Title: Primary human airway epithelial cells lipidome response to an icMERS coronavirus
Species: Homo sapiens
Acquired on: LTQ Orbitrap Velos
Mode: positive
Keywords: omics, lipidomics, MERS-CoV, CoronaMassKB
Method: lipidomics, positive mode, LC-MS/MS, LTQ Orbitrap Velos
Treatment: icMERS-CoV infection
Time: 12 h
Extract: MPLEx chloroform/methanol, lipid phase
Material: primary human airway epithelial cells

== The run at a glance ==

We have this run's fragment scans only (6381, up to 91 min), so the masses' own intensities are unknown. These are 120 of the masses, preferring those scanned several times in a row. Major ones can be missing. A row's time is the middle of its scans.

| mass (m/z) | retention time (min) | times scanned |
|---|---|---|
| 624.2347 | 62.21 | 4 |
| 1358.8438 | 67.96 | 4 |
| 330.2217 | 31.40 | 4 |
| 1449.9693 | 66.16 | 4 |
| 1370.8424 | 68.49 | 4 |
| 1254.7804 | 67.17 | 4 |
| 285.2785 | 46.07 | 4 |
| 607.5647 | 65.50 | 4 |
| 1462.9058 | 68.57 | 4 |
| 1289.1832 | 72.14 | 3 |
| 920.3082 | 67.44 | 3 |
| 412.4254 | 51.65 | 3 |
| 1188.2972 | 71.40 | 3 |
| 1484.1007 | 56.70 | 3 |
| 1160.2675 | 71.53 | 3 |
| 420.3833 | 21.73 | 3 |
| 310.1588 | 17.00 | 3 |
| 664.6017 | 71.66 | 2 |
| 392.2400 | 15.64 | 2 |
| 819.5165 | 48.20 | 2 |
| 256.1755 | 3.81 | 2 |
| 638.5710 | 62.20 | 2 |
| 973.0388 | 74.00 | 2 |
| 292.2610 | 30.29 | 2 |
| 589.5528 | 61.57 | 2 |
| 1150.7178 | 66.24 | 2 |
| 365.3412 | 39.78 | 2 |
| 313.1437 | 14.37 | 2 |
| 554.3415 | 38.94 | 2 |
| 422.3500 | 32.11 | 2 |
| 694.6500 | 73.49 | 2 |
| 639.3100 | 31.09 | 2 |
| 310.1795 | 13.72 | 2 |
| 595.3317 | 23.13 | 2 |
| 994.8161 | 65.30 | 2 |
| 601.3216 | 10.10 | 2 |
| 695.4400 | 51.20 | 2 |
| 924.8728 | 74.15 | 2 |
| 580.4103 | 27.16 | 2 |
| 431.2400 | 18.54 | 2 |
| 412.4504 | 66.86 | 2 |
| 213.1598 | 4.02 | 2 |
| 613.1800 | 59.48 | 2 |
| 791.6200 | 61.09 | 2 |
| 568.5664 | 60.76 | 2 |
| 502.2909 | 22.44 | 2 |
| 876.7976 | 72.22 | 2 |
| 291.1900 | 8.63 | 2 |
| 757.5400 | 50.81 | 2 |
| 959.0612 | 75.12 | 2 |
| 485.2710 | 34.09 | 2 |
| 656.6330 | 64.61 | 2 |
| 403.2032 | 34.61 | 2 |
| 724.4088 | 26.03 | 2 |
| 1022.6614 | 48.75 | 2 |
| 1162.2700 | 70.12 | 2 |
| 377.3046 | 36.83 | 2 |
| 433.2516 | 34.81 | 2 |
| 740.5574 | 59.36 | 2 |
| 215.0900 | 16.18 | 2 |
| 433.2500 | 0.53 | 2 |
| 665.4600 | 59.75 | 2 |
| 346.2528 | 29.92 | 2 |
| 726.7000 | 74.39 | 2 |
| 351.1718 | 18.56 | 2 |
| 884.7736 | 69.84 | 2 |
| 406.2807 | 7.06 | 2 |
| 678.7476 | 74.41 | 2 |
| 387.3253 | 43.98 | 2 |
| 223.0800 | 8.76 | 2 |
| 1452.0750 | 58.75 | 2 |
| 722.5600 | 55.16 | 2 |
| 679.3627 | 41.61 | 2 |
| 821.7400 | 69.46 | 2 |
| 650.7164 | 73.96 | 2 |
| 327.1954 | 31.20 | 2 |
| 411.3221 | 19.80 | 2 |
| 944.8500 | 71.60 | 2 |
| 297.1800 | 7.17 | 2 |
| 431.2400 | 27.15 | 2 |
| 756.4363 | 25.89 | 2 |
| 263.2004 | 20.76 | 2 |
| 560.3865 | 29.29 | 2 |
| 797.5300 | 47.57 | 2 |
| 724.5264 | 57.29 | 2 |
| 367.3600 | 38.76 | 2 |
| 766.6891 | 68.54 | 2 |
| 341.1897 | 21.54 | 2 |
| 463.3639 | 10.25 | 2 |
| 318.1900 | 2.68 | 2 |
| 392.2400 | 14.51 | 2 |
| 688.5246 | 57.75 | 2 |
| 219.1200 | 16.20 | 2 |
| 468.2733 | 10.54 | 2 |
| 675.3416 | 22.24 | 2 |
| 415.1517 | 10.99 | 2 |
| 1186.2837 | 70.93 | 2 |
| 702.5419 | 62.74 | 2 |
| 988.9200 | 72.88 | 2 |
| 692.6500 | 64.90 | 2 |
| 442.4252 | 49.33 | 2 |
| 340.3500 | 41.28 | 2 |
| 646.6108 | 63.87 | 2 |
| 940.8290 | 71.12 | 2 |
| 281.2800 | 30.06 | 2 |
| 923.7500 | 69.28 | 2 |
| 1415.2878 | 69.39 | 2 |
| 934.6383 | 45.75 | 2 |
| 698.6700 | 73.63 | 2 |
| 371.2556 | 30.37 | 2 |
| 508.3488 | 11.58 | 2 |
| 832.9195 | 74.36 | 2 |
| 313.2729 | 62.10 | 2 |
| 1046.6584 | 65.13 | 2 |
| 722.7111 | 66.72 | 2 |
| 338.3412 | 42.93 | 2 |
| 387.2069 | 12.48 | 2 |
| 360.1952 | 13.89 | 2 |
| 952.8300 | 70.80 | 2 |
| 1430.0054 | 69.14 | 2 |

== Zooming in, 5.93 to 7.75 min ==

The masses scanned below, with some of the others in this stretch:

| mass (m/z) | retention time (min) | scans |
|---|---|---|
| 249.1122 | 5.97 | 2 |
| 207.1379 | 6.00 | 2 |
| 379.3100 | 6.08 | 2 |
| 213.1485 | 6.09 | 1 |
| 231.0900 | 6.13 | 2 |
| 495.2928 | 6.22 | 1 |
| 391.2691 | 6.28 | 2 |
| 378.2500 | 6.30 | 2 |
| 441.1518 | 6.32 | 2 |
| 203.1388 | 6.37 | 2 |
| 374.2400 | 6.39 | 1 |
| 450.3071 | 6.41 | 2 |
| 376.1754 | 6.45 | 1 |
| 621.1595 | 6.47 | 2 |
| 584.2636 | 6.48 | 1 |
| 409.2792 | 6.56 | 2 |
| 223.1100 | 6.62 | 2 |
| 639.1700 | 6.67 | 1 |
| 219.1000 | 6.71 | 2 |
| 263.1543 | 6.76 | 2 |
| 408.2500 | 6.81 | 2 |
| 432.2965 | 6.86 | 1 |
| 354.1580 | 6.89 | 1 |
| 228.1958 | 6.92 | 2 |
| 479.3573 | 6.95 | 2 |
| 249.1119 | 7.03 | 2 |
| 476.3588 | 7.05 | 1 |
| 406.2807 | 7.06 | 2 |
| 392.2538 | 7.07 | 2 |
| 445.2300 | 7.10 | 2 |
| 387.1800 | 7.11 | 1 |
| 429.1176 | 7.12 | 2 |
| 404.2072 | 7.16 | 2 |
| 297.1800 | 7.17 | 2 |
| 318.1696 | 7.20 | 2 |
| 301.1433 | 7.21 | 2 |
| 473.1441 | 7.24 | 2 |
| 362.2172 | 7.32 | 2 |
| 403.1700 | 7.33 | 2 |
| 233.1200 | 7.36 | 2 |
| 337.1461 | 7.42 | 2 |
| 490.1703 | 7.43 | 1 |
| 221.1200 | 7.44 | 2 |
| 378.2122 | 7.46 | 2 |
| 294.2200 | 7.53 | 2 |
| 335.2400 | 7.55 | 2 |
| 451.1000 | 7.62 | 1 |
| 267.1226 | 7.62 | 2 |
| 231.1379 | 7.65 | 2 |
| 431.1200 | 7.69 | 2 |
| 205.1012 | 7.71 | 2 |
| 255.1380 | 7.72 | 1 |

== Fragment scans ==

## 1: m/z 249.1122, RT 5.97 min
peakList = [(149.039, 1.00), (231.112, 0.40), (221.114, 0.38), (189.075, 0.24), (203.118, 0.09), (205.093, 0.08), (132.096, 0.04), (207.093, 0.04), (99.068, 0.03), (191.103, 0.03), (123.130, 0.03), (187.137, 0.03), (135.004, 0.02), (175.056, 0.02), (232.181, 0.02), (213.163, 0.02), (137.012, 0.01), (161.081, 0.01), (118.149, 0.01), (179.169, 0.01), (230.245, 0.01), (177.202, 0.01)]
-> Ion formula C14H17O4+; adduct and structure open. A better scan would help confirm this.

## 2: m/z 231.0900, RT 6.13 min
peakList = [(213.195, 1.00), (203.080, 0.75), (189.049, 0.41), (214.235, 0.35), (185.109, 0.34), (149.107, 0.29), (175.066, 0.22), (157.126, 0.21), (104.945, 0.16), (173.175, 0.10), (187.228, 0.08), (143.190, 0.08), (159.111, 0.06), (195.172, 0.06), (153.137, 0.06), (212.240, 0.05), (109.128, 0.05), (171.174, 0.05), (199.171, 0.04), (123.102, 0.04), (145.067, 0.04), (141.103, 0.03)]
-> Fragments with one fitting formula: 149.107 C9H13N2+. No confident formula. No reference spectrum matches.

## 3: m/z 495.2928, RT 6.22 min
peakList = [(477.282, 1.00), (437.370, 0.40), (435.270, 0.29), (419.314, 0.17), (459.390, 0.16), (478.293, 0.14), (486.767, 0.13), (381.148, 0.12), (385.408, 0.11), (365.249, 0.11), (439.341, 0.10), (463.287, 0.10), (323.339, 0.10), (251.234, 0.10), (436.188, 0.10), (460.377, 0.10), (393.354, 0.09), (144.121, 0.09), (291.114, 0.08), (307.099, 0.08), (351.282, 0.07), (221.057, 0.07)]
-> Best ion formula, uncertain: C25H44NaO8+.
Peak formulas, by exact mass:
- 251.234 C15H32NaO+
- 435.270 C23H40NaO6+ (C2H4O2 lost)
- 477.282 C25H42NaO7+ (H2O lost)
- 478.293 C25H43NaO7+•

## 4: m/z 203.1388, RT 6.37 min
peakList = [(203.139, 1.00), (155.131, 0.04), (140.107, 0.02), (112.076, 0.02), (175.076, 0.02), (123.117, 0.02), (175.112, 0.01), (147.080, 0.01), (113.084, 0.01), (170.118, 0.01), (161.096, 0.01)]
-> Best ion formula, uncertain: C9H19N2O3+. A better scan would help confirm this.

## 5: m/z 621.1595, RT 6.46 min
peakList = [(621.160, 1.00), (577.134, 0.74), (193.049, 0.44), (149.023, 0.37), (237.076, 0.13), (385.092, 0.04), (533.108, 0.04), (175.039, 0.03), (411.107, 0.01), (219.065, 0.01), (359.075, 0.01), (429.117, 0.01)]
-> Tentative formulas, best first: C32H29O13+, score 0.49. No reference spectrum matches.

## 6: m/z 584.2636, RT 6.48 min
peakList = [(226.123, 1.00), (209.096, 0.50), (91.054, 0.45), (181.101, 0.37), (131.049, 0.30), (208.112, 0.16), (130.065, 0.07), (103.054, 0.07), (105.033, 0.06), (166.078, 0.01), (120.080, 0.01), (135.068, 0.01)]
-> Fragments with one fitting formula: 130.065 C9H8N+, 103.054 C8H7+, 91.054 C7H7+. Tentative formulas, best first: C35H38NO7+, score 0.34. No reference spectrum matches.

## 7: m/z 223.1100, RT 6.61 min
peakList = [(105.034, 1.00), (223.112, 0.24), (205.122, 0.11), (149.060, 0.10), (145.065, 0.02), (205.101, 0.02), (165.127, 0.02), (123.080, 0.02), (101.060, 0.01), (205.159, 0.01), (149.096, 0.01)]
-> Tentative formulas, best first: C9H20O4P+, score 0.44. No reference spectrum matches.

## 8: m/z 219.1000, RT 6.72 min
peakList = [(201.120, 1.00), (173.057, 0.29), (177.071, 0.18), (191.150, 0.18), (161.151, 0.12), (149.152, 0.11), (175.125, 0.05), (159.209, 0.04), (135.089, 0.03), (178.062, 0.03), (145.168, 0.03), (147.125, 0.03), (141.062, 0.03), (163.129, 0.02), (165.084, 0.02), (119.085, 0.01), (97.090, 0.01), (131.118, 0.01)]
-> Ion formula C13H15O3+; adduct and structure open. A better scan would help confirm this. Some main peaks are unassigned, so the spectrum may be mixed.

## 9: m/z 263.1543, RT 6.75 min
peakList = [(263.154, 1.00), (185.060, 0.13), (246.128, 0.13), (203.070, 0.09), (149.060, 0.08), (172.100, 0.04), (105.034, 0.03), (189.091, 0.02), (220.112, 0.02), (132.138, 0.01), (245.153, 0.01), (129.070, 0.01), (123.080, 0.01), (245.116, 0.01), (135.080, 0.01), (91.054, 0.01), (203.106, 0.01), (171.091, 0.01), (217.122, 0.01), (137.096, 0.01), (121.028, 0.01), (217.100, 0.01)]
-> Neutral losses: NH3 to 246.128. Fragments with one fitting formula: 171.091 C11H11N2+, 132.138 C7H18NO+, 129.070 C10H9+, 91.054 C7H7+. No confident formula. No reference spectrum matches.

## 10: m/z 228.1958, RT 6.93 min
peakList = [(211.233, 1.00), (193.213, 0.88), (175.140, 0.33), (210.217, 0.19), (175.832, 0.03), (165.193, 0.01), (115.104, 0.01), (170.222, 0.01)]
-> Ion formula C13H26NO2+; adduct and structure open. A better scan would help confirm this. Some main peaks are unassigned, so the spectrum may be mixed.

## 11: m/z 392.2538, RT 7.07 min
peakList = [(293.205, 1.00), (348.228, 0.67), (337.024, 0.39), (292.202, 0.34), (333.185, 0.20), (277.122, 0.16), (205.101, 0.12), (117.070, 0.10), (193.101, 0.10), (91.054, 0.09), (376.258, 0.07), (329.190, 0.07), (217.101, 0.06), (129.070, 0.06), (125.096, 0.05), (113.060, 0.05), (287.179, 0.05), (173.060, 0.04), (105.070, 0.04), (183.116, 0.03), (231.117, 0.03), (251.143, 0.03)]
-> Fragments with one fitting formula: 129.070 C10H9+, 117.070 C9H9+, 91.054 C7H7+. No confident formula. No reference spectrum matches.

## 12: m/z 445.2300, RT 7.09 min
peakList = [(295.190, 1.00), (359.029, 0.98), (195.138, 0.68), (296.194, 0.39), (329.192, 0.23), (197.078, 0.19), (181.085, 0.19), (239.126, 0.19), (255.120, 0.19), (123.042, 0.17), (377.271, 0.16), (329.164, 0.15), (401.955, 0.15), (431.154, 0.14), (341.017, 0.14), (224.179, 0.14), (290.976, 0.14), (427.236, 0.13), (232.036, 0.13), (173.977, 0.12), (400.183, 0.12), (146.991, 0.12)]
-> Likely siloxane background ion. A better scan would help confirm this.

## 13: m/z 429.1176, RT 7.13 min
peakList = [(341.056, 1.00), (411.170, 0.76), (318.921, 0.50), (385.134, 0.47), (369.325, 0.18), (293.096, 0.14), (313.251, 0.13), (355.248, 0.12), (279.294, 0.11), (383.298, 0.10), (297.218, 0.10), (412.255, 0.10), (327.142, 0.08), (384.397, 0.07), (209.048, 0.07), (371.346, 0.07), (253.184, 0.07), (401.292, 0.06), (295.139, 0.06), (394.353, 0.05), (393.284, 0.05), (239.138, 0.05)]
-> Best ion formula, uncertain: C22H21O9+. A better scan would help confirm this. Some main peaks are unassigned, so the spectrum may be mixed.

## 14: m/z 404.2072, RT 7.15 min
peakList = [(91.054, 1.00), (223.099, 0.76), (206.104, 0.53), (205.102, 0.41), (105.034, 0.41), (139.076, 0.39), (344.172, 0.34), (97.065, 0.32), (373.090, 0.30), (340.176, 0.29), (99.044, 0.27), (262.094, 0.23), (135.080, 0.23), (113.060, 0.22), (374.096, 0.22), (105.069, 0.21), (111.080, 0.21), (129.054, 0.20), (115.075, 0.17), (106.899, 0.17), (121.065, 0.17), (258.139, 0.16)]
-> Fragments with one fitting formula: 113.060 C6H9O2+, 105.069 C8H9+, 91.054 C7H7+. No confident formula. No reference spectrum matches.

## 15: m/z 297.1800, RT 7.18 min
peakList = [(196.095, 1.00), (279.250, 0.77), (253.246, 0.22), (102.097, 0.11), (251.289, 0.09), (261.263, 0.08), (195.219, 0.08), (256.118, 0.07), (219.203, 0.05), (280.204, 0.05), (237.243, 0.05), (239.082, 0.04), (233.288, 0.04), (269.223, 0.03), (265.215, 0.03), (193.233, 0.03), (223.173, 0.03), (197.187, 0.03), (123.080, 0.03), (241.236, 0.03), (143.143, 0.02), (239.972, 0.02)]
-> Ion formula C15H25N2O4+; adduct and structure open. A better scan would help confirm this. Some main peaks are unassigned, so the spectrum may be mixed.

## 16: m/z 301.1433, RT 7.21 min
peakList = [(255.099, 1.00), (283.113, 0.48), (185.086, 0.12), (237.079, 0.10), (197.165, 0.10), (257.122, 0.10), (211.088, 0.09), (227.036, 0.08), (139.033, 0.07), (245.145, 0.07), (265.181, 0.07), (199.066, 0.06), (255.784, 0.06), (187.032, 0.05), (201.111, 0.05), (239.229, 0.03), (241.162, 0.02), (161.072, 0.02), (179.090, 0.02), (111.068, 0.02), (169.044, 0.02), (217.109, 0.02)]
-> Ion formula C18H21O4+; adduct and structure open. A better scan would help confirm this. Some main peaks are unassigned, so the spectrum may be mixed.

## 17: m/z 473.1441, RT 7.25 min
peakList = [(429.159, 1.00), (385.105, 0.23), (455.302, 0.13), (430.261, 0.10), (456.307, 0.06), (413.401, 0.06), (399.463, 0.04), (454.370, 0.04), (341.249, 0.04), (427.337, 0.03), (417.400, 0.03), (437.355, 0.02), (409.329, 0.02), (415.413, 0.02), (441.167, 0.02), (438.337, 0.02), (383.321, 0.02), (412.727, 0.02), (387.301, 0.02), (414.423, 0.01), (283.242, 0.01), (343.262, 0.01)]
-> Best ion formula, uncertain: C24H25O10+. A better scan would help confirm this.

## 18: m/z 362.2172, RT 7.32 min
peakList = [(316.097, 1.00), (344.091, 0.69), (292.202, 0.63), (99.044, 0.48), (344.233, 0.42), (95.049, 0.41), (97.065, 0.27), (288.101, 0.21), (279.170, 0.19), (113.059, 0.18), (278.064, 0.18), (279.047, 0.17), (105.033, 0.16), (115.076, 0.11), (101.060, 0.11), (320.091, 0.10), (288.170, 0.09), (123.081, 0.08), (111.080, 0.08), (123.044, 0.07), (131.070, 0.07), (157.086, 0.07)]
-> Best ion formula, uncertain: C17H32NO7+. This spectrum alone may not be enough to confirm it.

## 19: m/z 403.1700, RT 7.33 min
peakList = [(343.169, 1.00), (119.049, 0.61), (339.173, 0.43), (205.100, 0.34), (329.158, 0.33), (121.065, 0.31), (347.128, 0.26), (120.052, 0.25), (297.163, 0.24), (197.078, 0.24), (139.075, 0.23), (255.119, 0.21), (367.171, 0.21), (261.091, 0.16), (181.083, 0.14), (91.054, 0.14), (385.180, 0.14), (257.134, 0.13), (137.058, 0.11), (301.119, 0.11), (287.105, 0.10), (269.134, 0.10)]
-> Fragments with one fitting formula: 121.065 C8H9O+, 91.054 C7H7+. No confident formula. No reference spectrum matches.

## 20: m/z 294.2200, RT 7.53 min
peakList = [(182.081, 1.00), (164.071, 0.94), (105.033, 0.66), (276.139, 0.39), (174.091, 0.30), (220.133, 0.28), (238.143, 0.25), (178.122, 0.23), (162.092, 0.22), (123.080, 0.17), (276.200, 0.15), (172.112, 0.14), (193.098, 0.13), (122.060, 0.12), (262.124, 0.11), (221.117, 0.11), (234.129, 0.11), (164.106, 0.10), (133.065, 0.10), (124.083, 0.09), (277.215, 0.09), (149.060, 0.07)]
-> Fragments with one fitting formula: 172.112 C12H14N+. No confident formula. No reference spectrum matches.

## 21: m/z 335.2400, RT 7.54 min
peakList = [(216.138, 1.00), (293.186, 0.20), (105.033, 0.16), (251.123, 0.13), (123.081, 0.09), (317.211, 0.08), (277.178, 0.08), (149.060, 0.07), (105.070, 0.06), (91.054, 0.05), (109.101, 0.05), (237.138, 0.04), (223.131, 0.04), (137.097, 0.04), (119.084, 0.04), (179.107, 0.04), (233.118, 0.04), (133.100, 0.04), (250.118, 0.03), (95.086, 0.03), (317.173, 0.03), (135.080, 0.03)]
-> Fragments with one fitting formula: 123.081 C8H11O+, 105.070 C8H9+. No confident formula. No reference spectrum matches.

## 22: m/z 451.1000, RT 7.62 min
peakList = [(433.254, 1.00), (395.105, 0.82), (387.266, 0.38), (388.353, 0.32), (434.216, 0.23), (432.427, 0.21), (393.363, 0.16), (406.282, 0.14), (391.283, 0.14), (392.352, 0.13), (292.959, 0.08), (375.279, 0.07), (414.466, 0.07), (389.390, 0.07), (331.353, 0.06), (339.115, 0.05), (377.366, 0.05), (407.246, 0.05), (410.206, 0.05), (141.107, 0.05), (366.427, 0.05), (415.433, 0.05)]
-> Best ion formula, uncertain: C22H20NaO9+. Another ion of the same compound would help confirm this.

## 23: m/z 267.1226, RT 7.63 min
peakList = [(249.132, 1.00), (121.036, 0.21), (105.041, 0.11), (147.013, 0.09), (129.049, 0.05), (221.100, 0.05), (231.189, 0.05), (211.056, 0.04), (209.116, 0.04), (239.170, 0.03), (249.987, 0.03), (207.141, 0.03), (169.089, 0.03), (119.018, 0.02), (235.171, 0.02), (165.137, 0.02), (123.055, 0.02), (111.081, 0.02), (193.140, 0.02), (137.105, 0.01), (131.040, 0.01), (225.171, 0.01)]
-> Best ion formula, uncertain: C14H19O5+. A better scan would help confirm this. Some main peaks are unassigned, so the spectrum may be mixed.

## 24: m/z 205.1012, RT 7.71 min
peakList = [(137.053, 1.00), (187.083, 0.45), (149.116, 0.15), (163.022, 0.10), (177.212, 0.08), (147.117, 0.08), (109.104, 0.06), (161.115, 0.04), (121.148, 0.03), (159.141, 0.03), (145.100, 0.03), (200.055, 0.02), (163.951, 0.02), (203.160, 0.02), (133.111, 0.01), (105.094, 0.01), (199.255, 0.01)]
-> Best ion formula, uncertain: C16H13+. Another ion of the same compound would help confirm this. Some main peaks are unassigned, so the spectrum may be mixed.

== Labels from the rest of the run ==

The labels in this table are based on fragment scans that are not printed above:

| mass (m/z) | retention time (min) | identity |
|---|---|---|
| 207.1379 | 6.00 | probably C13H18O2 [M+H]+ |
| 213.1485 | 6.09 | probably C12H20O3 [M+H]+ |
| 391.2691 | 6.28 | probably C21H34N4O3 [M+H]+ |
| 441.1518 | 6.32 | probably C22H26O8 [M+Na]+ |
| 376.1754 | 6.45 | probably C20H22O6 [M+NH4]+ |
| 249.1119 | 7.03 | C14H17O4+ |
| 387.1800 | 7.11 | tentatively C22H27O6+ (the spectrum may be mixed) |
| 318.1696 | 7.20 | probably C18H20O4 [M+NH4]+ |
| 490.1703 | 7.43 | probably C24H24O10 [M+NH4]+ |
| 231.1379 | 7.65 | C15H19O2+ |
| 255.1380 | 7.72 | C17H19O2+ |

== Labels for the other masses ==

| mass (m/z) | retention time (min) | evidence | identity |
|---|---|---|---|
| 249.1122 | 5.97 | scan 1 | probably C14H17O4+ |
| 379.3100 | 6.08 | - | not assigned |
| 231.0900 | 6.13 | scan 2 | not assigned |
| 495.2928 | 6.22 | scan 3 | tentatively C25H44NaO8+ |
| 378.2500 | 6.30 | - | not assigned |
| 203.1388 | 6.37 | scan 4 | tentatively C9H19N2O3+ |
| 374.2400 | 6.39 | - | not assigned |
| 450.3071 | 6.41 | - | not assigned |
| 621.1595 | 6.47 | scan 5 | not assigned |
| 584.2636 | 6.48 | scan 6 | not assigned |
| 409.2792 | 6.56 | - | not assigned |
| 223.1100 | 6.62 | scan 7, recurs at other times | not assigned (perhaps background, or a peak's tail) |
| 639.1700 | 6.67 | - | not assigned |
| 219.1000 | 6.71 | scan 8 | probably C13H15O3+ (the spectrum may be mixed) |
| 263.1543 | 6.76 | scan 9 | not assigned |
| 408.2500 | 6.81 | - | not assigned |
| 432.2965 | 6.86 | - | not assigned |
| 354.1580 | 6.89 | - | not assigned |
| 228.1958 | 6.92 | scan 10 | probably C13H26NO2+ (the spectrum may be mixed) |
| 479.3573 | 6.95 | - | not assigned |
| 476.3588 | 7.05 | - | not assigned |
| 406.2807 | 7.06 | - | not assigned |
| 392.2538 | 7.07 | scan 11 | not assigned |
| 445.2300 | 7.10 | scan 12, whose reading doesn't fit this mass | not assigned |
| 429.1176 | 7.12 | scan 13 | tentatively C22H21O9+ (the spectrum may be mixed) |
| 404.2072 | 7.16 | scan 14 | not assigned |
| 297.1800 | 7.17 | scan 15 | probably C15H25N2O4+ (the spectrum may be mixed) |
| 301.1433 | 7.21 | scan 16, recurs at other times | probably C18H21O4+ (the spectrum may be mixed) (perhaps background, or a peak's tail) |
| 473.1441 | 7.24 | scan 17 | tentatively C24H25O10+ |
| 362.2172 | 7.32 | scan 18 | tentatively C17H32NO7+ |
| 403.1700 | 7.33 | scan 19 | not assigned |
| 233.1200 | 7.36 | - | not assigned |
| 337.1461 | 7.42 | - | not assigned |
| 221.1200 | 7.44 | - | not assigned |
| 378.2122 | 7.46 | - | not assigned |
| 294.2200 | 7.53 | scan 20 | not assigned |
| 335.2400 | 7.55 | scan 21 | not assigned |
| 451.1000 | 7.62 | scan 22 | tentatively C22H20NaO9+ |
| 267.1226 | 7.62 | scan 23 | tentatively C14H19O5+ (the spectrum may be mixed) |
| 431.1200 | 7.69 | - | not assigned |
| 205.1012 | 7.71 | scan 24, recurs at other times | tentatively C16H13+ (the spectrum may be mixed) (perhaps background, or a peak's tail) |